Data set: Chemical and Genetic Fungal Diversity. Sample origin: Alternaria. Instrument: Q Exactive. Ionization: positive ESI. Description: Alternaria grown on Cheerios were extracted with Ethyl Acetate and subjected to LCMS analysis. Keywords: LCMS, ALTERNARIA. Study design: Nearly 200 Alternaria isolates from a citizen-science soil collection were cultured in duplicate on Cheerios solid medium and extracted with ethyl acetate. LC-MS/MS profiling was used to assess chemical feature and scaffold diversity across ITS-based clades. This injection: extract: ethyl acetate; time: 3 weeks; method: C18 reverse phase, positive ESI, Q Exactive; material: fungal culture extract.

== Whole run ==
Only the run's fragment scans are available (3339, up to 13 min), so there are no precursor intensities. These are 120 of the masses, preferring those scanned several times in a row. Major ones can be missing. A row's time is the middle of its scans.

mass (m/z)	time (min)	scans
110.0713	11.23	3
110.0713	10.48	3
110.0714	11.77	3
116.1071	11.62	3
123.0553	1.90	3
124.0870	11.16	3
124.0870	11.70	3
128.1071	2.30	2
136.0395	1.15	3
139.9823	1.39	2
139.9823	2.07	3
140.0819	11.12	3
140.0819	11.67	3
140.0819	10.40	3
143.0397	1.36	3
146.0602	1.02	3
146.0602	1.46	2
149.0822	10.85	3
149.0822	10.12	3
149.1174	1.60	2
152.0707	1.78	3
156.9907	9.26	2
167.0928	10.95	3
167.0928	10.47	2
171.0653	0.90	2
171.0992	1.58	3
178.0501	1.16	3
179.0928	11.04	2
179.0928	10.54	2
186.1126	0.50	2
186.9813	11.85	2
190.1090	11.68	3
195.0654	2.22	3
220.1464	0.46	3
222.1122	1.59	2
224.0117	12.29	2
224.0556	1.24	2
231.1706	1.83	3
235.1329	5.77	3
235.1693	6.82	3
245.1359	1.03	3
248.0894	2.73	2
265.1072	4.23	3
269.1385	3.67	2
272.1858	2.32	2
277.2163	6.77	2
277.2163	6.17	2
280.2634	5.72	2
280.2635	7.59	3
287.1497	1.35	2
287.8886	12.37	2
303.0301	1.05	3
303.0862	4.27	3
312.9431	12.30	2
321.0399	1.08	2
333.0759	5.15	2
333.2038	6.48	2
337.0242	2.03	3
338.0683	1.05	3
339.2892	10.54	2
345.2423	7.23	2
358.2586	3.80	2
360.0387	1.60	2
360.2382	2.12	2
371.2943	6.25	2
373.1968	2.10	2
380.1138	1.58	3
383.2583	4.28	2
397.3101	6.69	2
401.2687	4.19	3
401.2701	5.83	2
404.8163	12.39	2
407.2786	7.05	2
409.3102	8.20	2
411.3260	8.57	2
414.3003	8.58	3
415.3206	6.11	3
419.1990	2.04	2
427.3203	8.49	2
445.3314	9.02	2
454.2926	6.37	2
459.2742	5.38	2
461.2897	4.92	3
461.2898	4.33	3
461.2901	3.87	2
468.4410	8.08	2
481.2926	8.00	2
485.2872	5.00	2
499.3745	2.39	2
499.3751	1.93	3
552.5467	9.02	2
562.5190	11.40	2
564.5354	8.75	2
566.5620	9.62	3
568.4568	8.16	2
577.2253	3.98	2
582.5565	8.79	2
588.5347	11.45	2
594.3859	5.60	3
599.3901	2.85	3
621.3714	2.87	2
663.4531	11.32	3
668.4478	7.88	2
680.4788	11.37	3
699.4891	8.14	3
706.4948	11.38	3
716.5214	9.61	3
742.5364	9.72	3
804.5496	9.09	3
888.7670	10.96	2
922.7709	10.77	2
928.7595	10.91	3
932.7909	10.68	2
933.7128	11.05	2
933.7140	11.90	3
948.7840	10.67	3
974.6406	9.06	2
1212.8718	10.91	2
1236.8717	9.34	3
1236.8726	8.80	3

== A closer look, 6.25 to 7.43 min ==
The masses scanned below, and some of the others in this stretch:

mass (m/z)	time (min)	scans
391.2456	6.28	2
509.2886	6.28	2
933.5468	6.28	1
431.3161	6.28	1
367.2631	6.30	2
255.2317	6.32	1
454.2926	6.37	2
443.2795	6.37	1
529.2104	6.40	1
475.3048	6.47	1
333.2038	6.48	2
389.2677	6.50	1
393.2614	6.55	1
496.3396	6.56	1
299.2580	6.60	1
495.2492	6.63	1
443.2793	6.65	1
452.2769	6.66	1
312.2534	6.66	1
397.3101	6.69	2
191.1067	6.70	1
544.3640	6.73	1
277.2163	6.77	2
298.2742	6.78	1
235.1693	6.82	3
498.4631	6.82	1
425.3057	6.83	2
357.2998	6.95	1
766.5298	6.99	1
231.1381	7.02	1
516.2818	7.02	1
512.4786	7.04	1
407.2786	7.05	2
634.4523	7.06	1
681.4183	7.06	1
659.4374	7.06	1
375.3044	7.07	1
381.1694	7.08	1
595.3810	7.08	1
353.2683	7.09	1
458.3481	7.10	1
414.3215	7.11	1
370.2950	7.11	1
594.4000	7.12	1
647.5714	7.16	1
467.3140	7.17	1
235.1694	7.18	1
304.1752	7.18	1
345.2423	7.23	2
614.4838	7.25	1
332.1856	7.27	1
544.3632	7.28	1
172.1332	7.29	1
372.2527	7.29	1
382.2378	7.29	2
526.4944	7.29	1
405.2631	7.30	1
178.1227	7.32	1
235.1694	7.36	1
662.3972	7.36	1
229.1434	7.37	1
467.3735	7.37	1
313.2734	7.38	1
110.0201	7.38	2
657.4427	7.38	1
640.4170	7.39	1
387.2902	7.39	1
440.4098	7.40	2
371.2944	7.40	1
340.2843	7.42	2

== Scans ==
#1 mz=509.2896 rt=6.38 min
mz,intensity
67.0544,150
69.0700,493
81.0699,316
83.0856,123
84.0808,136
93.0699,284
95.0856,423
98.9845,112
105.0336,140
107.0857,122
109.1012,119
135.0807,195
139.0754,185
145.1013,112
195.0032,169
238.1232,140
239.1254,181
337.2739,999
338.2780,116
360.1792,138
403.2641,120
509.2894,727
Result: Low-mass fragments fit 145.1013 C11H13+, 139.0754 C8H11O2+, 135.0807 C9H11O+, 109.1012 C8H13+, 107.0857 C8H11+, 95.0856 C7H11+, 93.0699 C7H9+, 84.0808 C5H10N+, 83.0856 C6H11+, 81.0699 C6H9+, 69.0700 C5H9+, 67.0544 C5H7+.

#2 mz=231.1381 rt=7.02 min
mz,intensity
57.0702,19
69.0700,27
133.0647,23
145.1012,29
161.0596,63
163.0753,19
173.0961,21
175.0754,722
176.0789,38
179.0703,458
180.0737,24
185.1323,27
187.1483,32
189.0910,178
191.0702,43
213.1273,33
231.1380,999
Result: Composition C15H19O2+; not identified further.
Assigned peaks: 145.1012 C11H13+; 161.0596 C10H9O2+; 175.0754 C11H11O2+; 187.1483 C14H19+; 189.0910 C12H13O2+; 213.1273 C15H17O+; 231.1380 C15H19O2+ precursor

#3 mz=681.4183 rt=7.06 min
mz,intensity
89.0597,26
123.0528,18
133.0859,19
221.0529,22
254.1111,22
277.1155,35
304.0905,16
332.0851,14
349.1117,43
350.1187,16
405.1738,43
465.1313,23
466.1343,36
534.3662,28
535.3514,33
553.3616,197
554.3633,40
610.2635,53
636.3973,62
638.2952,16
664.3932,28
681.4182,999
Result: Ion C36H58N4NaO7+, likely [M+Na]+ of C36H58N4O7; structure open.
Candidates for C36H58N4O7 [M+Na]+, with the chance of each: Fusaristatin A, C=C1NC(=O)C(C)C(CCC(C)C(=O)C=CC(C)=CCCC(C)CCCCCC)OC(=O)C(CCC(N)=O)NC(=O)C(C)CNC1=O (50%); something else (50%)
Assigned peaks: 123.0528 C4H8N2NaO+; 221.0529 C8H10N2NaO4+; 254.1111 C9H17N3NaO4+; 277.1155 C12H18N2NaO4+; 304.0905 C12H15N3NaO5+; 332.0851 C13H15N3NaO6+; 349.1117 C13H18N4NaO6+; 350.1187 C24H16NO2+; 405.1738 C17H26N4NaO6+; 534.3662 C31H49N3NaO3+; 535.3514 C31H48N2NaO4+; 553.3616 C31H50N2NaO5+; 636.3973 C35H55N3NaO6+; 664.3932 C36H55N3NaO7+; 681.4182 C36H58N4NaO7+ precursor

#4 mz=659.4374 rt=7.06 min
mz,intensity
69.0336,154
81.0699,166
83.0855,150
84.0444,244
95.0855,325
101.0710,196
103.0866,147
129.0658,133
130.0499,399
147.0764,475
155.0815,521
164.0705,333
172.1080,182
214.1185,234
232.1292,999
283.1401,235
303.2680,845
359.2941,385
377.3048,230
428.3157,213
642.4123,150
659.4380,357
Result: Comes out with scan 3, and the two masses fit one molecule, C36H58N4O7, as [M+Na]+ there and [M+H]+ here. Tentatively Fusaristatin A, C=C1NC(=O)C(C)C(CCC(C)C(=O)C=CC(C)=CCCC(C)CCCCCC)OC(=O)C(CCC(N)=O)NC(=O)C(C)CNC1=O or a related isomer (C36H58N4O7, [M+H]+).
Assigned peaks: 69.0336 C4H5O+; 81.0699 C6H9+; 83.0855 C6H11+; 84.0444 C4H6NO+; 95.0855 C7H11+; 101.0710 C4H9N2O+; 103.0866 C4H11N2O+; 129.0658 C5H9N2O2+; 130.0499 C5H8NO3+; 147.0764 C5H11N2O3+; 155.0815 C7H11N2O2+; 164.0705 C9H10NO2+; 172.1080 C7H14N3O2+; 214.1185 C9H16N3O3+; 232.1292 C9H18N3O4+; 283.1401 C12H19N4O4+; 303.2680 C21H35O+; 359.2941 C24H39O2+; 377.3048 C24H41O3+; 428.3157 C27H42NO3+; 642.4123 C36H56N3O7+; 659.4380 C36H59N4O7+ precursor

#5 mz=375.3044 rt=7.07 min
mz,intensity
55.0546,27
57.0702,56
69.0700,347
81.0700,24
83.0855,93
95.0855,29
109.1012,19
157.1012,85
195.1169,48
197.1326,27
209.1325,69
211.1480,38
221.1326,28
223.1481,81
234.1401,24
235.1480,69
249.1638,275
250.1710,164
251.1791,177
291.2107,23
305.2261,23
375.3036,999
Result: Composition C28H39+; not identified further.
Assigned peaks: 55.0546 C4H7+; 57.0702 C4H9+; 69.0700 C5H9+; 81.0700 C6H9+; 83.0855 C6H11+; 95.0855 C7H11+; 109.1012 C8H13+; 157.1012 C12H13+; 195.1169 C15H15+; 197.1326 C15H17+; 209.1325 C16H17+; 211.1480 C16H19+; 221.1326 C17H17+; 223.1481 C17H19+; 235.1480 C18H19+; 249.1638 C19H21+; 250.1710 C19H22+•; 251.1791 C19H23+; 291.2107 C22H27+; 305.2261 C23H29+; 375.3036 C28H39+ precursor

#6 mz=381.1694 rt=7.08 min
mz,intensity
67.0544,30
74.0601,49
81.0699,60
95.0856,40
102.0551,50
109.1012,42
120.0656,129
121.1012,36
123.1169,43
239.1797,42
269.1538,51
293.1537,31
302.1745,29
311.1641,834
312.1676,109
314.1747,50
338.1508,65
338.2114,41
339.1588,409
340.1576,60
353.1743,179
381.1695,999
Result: Ion C23H25O5+, likely [M+H]+ of C23H24O5; structure open.
Candidates for C23H24O5 [M+H]+, with the chance of each: rotiorin, CCC(C)C=C(C)C=CC1=CC2=CC3=C(C(C)=O)C(=O)OC3(C)C(=O)C2=CO1 (22%); CCC(C)C=C(C)C=CC1=CC2=CC(=O)C3(C)OC(=O)C(C(C)=O)=C3C2=CO1 (13%); something else (65%)
Assigned peaks: 81.0699 C6H9+; 95.0856 C7H11+; 109.1012 C8H13+; 123.1169 C9H15+; 269.1538 C18H21O2+; 311.1641 C20H23O3+; 339.1588 C21H23O4+; 353.1743 C22H25O4+; 381.1695 C23H25O5+ precursor

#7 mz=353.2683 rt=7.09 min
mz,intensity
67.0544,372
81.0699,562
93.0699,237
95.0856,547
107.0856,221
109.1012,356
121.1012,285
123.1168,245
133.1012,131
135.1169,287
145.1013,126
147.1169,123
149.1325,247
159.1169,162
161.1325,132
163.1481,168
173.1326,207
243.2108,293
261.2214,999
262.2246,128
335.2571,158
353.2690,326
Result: Lipid MG 18:3 (C21H36O4, [M+H]+); chains and positions are not fixed.
Assigned peaks: 67.0544 C5H7+; 81.0699 C6H9+; 93.0699 C7H9+; 95.0856 C7H11+; 107.0856 C8H11+; 109.1012 C8H13+; 123.1168 C9H15+; 133.1012 C10H13+; 135.1169 C10H15+; 145.1013 C11H13+; 147.1169 C11H15+; 149.1325 C11H17+; 159.1169 C12H15+; 161.1325 C12H17+; 163.1481 C12H19+; 173.1326 C13H17+; 243.2108 C18H27+; 261.2214 C18H29O+; 335.2571 C21H35O3+; 353.2690 C21H37O4+ precursor

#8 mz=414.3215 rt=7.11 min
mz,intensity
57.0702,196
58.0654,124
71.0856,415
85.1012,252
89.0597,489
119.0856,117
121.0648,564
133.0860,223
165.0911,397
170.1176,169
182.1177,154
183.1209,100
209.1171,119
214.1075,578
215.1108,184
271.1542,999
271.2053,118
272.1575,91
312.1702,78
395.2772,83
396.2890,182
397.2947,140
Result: Composition C23H44NO5+; not identified further.
Assigned peaks: 57.0702 C4H9+; 71.0856 C5H11+; 85.1012 C6H13+; 119.0856 C9H11+; 121.0648 C8H9O+; 165.0911 C10H13O2+; 170.1176 C9H16NO2+; 182.1177 C10H16NO2+; 209.1171 C12H17O3+; 214.1075 C10H16NO4+; 271.1542 C14H23O5+; 397.2947 C23H41O5+

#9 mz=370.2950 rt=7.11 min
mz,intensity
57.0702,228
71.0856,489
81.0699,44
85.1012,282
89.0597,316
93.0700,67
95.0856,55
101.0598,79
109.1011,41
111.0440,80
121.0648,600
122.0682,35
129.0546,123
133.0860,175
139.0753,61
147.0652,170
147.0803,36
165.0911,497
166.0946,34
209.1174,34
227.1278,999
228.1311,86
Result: Comes out with scan 7, and the two masses fit one molecule, C21H36O4, as [M+H]+ there and [M+NH4]+ here. So this ion is probably C21H40NO4+.
Assigned peaks: 57.0702 C4H9+; 71.0856 C5H11+; 81.0699 C6H9+; 85.1012 C6H13+; 93.0700 C7H9+; 95.0856 C7H11+; 101.0598 C5H9O2+; 109.1011 C8H13+; 111.0440 C6H7O2+; 121.0648 C8H9O+; 129.0546 C6H9O3+; 139.0753 C8H11O2+; 147.0652 C6H11O4+; 165.0911 C10H13O2+; 227.1278 C12H19O4+

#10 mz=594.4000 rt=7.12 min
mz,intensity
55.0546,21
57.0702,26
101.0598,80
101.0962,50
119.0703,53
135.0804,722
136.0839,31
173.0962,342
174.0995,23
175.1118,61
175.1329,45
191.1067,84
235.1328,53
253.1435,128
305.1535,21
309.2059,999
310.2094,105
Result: Ion C33H56NO8+, likely [M+NH4]+ of C33H52O8; structure open. Class: Benzene and substituted derivatives.
Candidates for C33H52O8 [M+NH4]+, with the chance of each: CCCCOCCOCC(O)COc1ccc(C(C)(C)c2ccc(OCC(O)COCCOCCCC)cc2)cc1 (in silico) (21%); something else (79%)
Assigned peaks: 101.0598 C5H9O2+; 101.0962 C6H13O+; 119.0703 C5H11O3+; 135.0804 C9H11O+; 173.0962 C12H13O+; 175.1118 C12H15O+; 175.1329 C9H19O3+; 191.1067 C12H15O2+; 235.1328 C14H19O3+; 253.1435 C14H21O4+; 309.2059 C18H29O4+

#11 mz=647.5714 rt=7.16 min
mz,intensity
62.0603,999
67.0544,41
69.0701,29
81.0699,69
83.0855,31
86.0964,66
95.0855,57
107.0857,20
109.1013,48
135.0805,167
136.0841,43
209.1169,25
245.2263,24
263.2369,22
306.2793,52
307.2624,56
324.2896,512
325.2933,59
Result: Composition C40H75N2O4+; not identified further.
Assigned peaks: 62.0603 C2H8NO+; 67.0544 C5H7+; 81.0699 C6H9+; 86.0964 C5H12N+; 95.0855 C7H11+; 109.1013 C8H13+; 135.0805 C9H11O+; 306.2793 C20H36NO+; 307.2624 C20H35O2+; 324.2896 C20H38NO2+

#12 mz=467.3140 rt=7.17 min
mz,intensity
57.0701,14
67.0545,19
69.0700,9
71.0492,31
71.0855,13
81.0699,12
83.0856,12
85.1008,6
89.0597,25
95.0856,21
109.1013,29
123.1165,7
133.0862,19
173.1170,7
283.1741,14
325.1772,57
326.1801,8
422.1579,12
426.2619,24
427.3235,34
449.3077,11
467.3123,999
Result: Ion C28H44NaO4+, likely [M+Na]+ of C28H44O4; structure open.
Assigned peaks: 57.0701 C4H9+; 67.0545 C5H7+; 69.0700 C5H9+; 71.0492 C4H7O+; 71.0855 C5H11+; 81.0699 C6H9+; 83.0856 C6H11+; 85.1008 C6H13+; 95.0856 C7H11+; 109.1013 C8H13+; 123.1165 C9H15+; 173.1170 C9H17O3+; 325.1772 C19H26NaO3+; 467.3123 C28H44NaO4+ precursor

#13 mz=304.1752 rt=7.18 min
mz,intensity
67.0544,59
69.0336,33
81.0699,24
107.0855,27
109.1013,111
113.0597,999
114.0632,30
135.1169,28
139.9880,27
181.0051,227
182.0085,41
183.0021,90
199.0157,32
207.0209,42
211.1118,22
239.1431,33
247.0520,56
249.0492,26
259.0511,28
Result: Composition C14H26NO6+; not identified further.
Assigned peaks: 67.0544 C5H7+; 109.1013 C8H13+; 113.0597 C6H9O2+

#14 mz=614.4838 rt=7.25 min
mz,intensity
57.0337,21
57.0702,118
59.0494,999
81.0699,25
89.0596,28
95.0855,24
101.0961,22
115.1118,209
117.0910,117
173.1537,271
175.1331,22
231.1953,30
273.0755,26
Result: Ion C31H68NO10+, likely [M+NH4]+ of C31H64O10; structure open. Class: Organooxygen compounds.
Candidates for C31H64O10 [M+NH4]+, with the chance of each: CCCCOCC(C)OCC(C)OCC(C)OCC(C)OCC(C)OCC(C)OCC(C)OCC(C)OCC(C)O (46%); CCCCOC(C)COC(C)COC(C)COC(C)COC(C)COC(C)COC(C)COC(C)COC(C)CO (9%); something else (45%)
Assigned peaks: 57.0702 C4H9+; 59.0494 C3H7O+; 115.1118 C7H15O+; 117.0910 C6H13O2+; 173.1537 C10H21O2+

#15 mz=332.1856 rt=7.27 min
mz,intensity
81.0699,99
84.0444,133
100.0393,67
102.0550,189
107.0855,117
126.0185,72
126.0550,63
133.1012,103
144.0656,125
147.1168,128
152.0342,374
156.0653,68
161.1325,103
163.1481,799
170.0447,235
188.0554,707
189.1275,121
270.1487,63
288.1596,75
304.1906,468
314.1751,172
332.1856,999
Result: Composition C19H26NO4+; not identified further.
Assigned peaks: 81.0699 C6H9+; 84.0444 C4H6NO+; 100.0393 C4H6NO2+; 102.0550 C4H8NO2+; 107.0855 C8H11+; 126.0185 C5H4NO3+; 126.0550 C6H8NO2+; 133.1012 C10H13+; 144.0656 C6H10NO3+; 147.1168 C11H15+; 152.0342 C7H6NO3+; 156.0653 C7H10NO3+; 161.1325 C12H17+; 163.1481 C12H19+; 170.0447 C7H8NO4+; 189.1275 C13H17O+; 270.1487 C17H20NO2+; 288.1596 C17H22NO3+; 304.1906 C18H26NO3+; 314.1751 C19H24NO3+; 332.1856 C19H26NO4+ precursor

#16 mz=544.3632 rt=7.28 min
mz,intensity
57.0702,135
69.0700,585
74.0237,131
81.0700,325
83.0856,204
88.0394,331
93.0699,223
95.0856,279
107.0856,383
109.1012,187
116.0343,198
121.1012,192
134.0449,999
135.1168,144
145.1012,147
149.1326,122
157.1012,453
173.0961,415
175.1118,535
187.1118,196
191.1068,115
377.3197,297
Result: Composition C32H50NO6+; not identified further.
Assigned peaks: 57.0702 C4H9+; 69.0700 C5H9+; 74.0237 C2H4NO2+; 81.0700 C6H9+; 83.0856 C6H11+; 88.0394 C3H6NO2+; 93.0699 C7H9+; 95.0856 C7H11+; 107.0856 C8H11+; 109.1012 C8H13+; 116.0343 C4H6NO3+; 134.0449 C4H8NO4+; 135.1168 C10H15+; 145.1012 C11H13+; 149.1326 C11H17+; 157.1012 C12H13+; 173.0961 C12H13O+; 175.1118 C12H15O+; 187.1118 C13H15O+; 191.1068 C12H15O2+; 377.3197 C28H41+

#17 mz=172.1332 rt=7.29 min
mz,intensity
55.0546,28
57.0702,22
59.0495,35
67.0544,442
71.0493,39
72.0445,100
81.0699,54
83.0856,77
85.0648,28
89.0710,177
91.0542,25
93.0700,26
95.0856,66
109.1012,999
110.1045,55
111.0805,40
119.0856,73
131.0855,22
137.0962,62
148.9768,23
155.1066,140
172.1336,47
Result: Composition C9H18NO2+; not identified further.
Assigned peaks: 67.0544 C5H7+; 81.0699 C6H9+; 83.0856 C6H11+; 95.0856 C7H11+; 109.1012 C8H13+; 111.0805 C7H11O+; 119.0856 C9H11+; 137.0962 C9H13O+; 155.1066 C9H15O2+; 172.1336 C9H18NO2+ precursor

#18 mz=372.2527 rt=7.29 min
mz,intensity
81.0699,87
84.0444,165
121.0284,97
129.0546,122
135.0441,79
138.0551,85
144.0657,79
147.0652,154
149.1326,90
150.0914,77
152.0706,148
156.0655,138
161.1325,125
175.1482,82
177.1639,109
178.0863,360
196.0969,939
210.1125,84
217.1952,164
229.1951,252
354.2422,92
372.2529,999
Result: Ion C23H34NO3+, likely [M+H]+ of C23H33NO3; structure open.
Assigned peaks: 81.0699 C6H9+; 84.0444 C4H6NO+; 121.0284 C7H5O2+; 129.0546 C6H9O3+; 135.0441 C8H7O2+; 138.0551 C7H8NO2+; 144.0657 C6H10NO3+; 149.1326 C11H17+; 150.0914 C9H12NO+; 152.0706 C8H10NO2+; 156.0655 C7H10NO3+; 161.1325 C12H17+; 175.1482 C13H19+; 177.1639 C13H21+; 178.0863 C10H12NO2+; 196.0969 C10H14NO3+; 210.1125 C11H16NO3+; 217.1952 C16H25+; 229.1951 C17H25+; 354.2422 C23H32NO2+; 372.2529 C23H34NO3+ precursor

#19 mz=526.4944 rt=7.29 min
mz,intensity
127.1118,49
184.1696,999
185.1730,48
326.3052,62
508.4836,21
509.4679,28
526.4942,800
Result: Ion C31H64N3O3+, likely [M+H]+ of C31H63N3O3; structure open.
Candidates for C31H63N3O3 [M+H]+, with the chance of each: CCCCCCCC(=O)NCCCNCCCCNC(=O)CCCCCCCCCCCCCCCO (in silico) (6%); CCCCCCCCCCCCCC(O)CC(=O)NCCCCNCCCNC(=O)CCCCCCC (in silico) (4%); something else (90%)
Assigned peaks: 127.1118 C8H15O+; 184.1696 C11H22NO+; 326.3052 C20H40NO2+; 526.4942 C31H64N3O3+ precursor

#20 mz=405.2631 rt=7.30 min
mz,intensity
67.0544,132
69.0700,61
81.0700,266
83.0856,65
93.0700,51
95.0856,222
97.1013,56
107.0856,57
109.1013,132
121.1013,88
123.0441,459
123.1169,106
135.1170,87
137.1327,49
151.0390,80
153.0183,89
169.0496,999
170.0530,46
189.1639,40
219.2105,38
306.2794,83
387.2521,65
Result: Ion formula probably C24H37O5+. This ion alone may not settle the call.
Assigned peaks: 67.0544 C5H7+; 69.0700 C5H9+; 81.0700 C6H9+; 83.0856 C6H11+; 93.0700 C7H9+; 95.0856 C7H11+; 97.1013 C7H13+; 107.0856 C8H11+; 109.1013 C8H13+; 123.0441 C7H7O2+; 123.1169 C9H15+; 135.1170 C10H15+; 137.1327 C10H17+; 151.0390 C8H7O3+; 153.0183 C7H5O4+; 169.0496 C8H9O4+; 387.2521 C24H35O4+

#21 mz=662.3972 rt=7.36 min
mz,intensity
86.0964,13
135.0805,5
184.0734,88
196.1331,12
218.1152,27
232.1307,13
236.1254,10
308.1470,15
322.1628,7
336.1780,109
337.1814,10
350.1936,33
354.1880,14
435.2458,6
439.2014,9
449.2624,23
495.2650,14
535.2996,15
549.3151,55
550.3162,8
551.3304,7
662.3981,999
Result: C33H57N3O9, [M+Na]+: Enniatin B or an isomer (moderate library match). CC(C)C1OC(=O)C(C(C)C)N(C)C(=O)C(C(C)C)OC(=O)C(C(C)C)N(C)C(=O)C(C(C)C)OC(=O)C(C(C)C)N(C)C1=O.
Assigned peaks: 86.0964 C5H12N+; 196.1331 C11H18NO2+; 218.1152 C11H17NNaO2+; 236.1254 C11H19NNaO3+; 322.1628 C15H25NNaO5+; 336.1780 C16H27NNaO5+; 449.2624 C22H38N2NaO6+; 549.3151 C27H46N2NaO8+; 662.3981 C33H57N3NaO9+ precursor

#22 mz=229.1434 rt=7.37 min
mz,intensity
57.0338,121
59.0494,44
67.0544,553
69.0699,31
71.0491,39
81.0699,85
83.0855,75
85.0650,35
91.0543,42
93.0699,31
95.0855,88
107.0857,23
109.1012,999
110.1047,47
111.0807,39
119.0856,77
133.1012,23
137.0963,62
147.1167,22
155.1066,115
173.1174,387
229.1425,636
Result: Ion C12H21O4+, likely [M+H]+ of C12H20O4; structure open.
Assigned peaks: 57.0338 C3H5O+; 59.0494 C3H7O+; 67.0544 C5H7+; 81.0699 C6H9+; 83.0855 C6H11+; 91.0543 C7H7+; 95.0855 C7H11+; 109.1012 C8H13+; 119.0856 C9H11+; 137.0963 C9H13O+; 155.1066 C9H15O2+; 173.1174 C9H17O3+; 229.1425 C12H21O4+ precursor

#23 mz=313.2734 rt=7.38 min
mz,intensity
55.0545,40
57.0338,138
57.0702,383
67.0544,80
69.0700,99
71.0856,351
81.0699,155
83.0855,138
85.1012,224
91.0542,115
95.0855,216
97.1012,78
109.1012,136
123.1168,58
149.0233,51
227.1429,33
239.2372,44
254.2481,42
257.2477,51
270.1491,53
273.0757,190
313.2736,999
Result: Composition C19H37O3+; not identified further. Class: Glycerolipids.
Assigned peaks: 55.0545 C4H7+; 57.0338 C3H5O+; 57.0702 C4H9+; 67.0544 C5H7+; 69.0700 C5H9+; 71.0856 C5H11+; 81.0699 C6H9+; 83.0855 C6H11+; 85.1012 C6H13+; 91.0542 C7H7+; 95.0855 C7H11+; 97.1012 C7H13+; 109.1012 C8H13+; 123.1168 C9H15+; 239.2372 C16H31O+; 257.2477 C16H33O2+; 313.2736 C19H37O3+ precursor

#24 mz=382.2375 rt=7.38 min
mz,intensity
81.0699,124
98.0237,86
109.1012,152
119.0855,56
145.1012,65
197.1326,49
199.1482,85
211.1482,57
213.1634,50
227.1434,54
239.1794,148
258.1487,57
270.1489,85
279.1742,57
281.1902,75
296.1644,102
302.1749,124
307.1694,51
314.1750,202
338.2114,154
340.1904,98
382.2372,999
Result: Composition C24H32NO3+; not identified further.
Assigned peaks: 81.0699 C6H9+; 98.0237 C4H4NO2+; 109.1012 C8H13+; 119.0855 C9H11+; 145.1012 C11H13+; 197.1326 C15H17+; 199.1482 C15H19+; 211.1482 C16H19+; 213.1634 C16H21+; 227.1434 C16H19O+; 239.1794 C18H23+; 258.1487 C16H20NO2+; 270.1489 C17H20NO2+; 279.1742 C20H23O+; 281.1902 C20H25O+; 296.1644 C19H22NO2+; 302.1749 C18H24NO3+; 307.1694 C21H23O2+; 314.1750 C19H24NO3+; 338.2114 C22H28NO2+; 340.1904 C21H26NO3+; 382.2372 C24H32NO3+ precursor

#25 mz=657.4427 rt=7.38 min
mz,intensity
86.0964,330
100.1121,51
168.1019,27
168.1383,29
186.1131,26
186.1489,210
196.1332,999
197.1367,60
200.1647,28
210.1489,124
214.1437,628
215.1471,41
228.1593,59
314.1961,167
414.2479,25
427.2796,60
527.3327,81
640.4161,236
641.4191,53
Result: Elutes with scan 21, and together they fit one molecule, C33H57N3O9, as [M+Na]+ there and [M+NH4]+ here. So this ion is probably C33H61N4O9+.
Candidates for C33H57N3O9 [M+NH4]+, with the chance of each: Enniatin B, CC(C)C1OC(=O)C(C(C)C)N(C)C(=O)C(C(C)C)OC(=O)C(C(C)C)N(C)C(=O)C(C(C)C)OC(=O)C(C(C)C)N(C)C1=O (13%); CCC(C)C1C(=O)OC(C(C)C)C(=O)N(C)C(C(C)C)C(=O)OC(C(C)C)C(=O)N(C)C(CC)C(=O)OC(C(C)C)C(=O)N1C (in silico) (4%); CCC(C)C1C(=O)OC(C(C)C)C(=O)N(C)C(C(C)CC)C(=O)OC(C(C)C)C(=O)N(C)C(C)C(=O)OC(C(C)C)C(=O)N1C (4%); something else (79%)
Assigned peaks: 86.0964 C5H12N+; 100.1121 C6H14N+; 186.1489 C10H20NO2+; 196.1332 C11H18NO2+; 210.1489 C12H20NO2+; 214.1437 C11H20NO3+; 228.1593 C12H22NO3+; 314.1961 C16H28NO5+; 427.2796 C22H39N2O6+; 527.3327 C27H47N2O8+; 640.4161 C33H58N3O9+

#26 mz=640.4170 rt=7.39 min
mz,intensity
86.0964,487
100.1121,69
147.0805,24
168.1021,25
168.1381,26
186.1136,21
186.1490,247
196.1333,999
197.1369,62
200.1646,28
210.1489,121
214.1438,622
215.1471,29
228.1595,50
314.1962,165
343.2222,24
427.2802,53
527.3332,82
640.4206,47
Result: Comes out with scan 21, and the two masses fit one molecule, C33H57N3O9, as [M+Na]+ there and [M+H]+ here. Putatively Enniatin B (C33H57N3O9, [M+H]+): CC(C)C1OC(=O)C(C(C)C)N(C)C(=O)C(C(C)C)OC(=O)C(C(C)C)N(C)C(=O)C(C(C)C)OC(=O)C(C(C)C)N(C)C1=O. Class: Peptidomimetics.
Assigned peaks: 86.0964 C5H12N+; 168.1381 C10H18NO+; 186.1490 C10H20NO2+; 196.1333 C11H18NO2+; 214.1438 C11H20NO3+; 314.1962 C16H28NO5+; 427.2802 C22H39N2O6+; 527.3332 C27H47N2O8+; 640.4206 C33H58N3O9+ precursor

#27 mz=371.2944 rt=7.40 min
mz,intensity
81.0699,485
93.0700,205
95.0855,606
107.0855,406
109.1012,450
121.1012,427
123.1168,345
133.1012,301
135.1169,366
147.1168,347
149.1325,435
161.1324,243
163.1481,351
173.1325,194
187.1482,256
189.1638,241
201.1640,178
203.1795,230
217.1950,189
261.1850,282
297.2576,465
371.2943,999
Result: Composition C25H39O2+; not identified further.
Assigned peaks: 81.0699 C6H9+; 93.0700 C7H9+; 95.0855 C7H11+; 107.0855 C8H11+; 109.1012 C8H13+; 123.1168 C9H15+; 133.1012 C10H13+; 135.1169 C10H15+; 147.1168 C11H15+; 149.1325 C11H17+; 161.1324 C12H17+; 163.1481 C12H19+; 173.1325 C13H17+; 187.1482 C14H19+; 189.1638 C14H21+; 201.1640 C15H21+; 203.1795 C15H23+; 217.1950 C16H25+; 261.1850 C17H25O2+; 297.2576 C22H33+; 371.2943 C25H39O2+ precursor

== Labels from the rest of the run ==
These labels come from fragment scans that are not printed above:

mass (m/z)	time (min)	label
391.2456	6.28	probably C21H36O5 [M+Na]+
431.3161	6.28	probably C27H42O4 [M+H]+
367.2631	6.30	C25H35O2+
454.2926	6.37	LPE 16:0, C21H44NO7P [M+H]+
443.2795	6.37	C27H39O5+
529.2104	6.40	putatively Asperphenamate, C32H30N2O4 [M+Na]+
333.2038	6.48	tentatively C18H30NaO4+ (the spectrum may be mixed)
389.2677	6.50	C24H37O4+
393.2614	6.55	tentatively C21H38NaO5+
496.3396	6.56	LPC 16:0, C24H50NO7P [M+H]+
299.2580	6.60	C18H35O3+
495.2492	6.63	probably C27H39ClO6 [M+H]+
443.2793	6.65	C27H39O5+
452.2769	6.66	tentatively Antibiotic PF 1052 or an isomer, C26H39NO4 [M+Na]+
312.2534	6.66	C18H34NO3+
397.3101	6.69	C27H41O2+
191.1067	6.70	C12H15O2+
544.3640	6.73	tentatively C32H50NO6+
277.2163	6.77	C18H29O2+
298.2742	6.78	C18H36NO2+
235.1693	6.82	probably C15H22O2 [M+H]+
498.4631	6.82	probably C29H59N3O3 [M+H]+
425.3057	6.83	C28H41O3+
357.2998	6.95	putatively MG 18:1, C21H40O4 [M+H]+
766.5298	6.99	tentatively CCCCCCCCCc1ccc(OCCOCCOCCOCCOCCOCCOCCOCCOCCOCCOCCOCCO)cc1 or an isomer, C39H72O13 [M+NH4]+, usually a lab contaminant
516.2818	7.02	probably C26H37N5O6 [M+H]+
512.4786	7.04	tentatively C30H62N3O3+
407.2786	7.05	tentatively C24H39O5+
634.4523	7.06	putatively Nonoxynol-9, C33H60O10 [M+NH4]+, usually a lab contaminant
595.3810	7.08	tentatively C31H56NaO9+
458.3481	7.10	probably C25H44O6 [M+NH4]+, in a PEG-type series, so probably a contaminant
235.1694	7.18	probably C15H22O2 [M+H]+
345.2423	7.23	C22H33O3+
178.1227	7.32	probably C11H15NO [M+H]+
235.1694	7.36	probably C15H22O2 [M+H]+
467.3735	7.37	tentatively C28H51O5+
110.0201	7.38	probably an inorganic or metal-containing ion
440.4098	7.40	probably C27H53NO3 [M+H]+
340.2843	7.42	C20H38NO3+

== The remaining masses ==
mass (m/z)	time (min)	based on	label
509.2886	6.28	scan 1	unlabelled
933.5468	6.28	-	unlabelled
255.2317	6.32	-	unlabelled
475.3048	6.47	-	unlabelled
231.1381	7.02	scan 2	C15H19O2+
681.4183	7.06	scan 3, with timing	probably [M+Na]+ of the molecule that gives 659.4374 (tentatively Fusaristatin A or an isomer)
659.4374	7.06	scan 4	tentatively Fusaristatin A or an isomer, C36H58N4O7 [M+H]+
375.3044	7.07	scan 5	C28H39+
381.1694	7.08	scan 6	probably C23H24O5 [M+H]+
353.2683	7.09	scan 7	MG 18:3, C21H36O4 [M+H]+
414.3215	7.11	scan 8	C23H44NO5+, in a PEG-type series, so probably a contaminant
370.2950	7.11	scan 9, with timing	probably [M+NH4]+ of the molecule that gives 353.2683 (MG 18:3)
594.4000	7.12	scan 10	probably C33H52O8 [M+NH4]+
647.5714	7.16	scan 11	C40H75N2O4+
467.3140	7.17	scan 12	probably C28H44O4 [M+Na]+
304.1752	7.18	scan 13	C14H26NO6+
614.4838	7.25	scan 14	probably C31H64O10 [M+NH4]+
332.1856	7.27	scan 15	C19H26NO4+
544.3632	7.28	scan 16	C32H50NO6+
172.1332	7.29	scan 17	C9H18NO2+
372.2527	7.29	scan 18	probably C23H33NO3 [M+H]+
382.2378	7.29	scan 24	C24H32NO3+
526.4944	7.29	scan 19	probably C31H63N3O3 [M+H]+
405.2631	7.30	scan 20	tentatively C24H37O5+
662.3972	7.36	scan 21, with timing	probably [M+Na]+ of the molecule that gives 640.4170 (putatively Enniatin B)
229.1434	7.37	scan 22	probably C12H20O4 [M+H]+
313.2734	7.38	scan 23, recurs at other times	C19H37O3+ (perhaps background, or a peak's tail)
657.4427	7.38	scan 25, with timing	probably [M+NH4]+ of the molecule that gives 640.4170 (putatively Enniatin B)
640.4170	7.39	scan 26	putatively Enniatin B, C33H57N3O9 [M+H]+
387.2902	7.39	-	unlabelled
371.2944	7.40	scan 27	C25H39O2+

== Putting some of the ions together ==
- At 7.06 min, 2 masses probably come from one molecule, tentatively Fusaristatin A or an isomer (C36H58N4O7): 659.4374 [M+H]+ and 681.4183 [M+Na]+.
- At 7.09 min, 2 masses probably come from one molecule, MG 18:3 (C21H36O4): 353.2683 [M+H]+ and 370.2950 [M+NH4]+.
- At 7.39 min, 3 masses probably come from one molecule, putatively Enniatin B (C33H57N3O9): 640.4170 [M+H]+, 662.3972 [M+Na]+ and 657.4427 [M+NH4]+.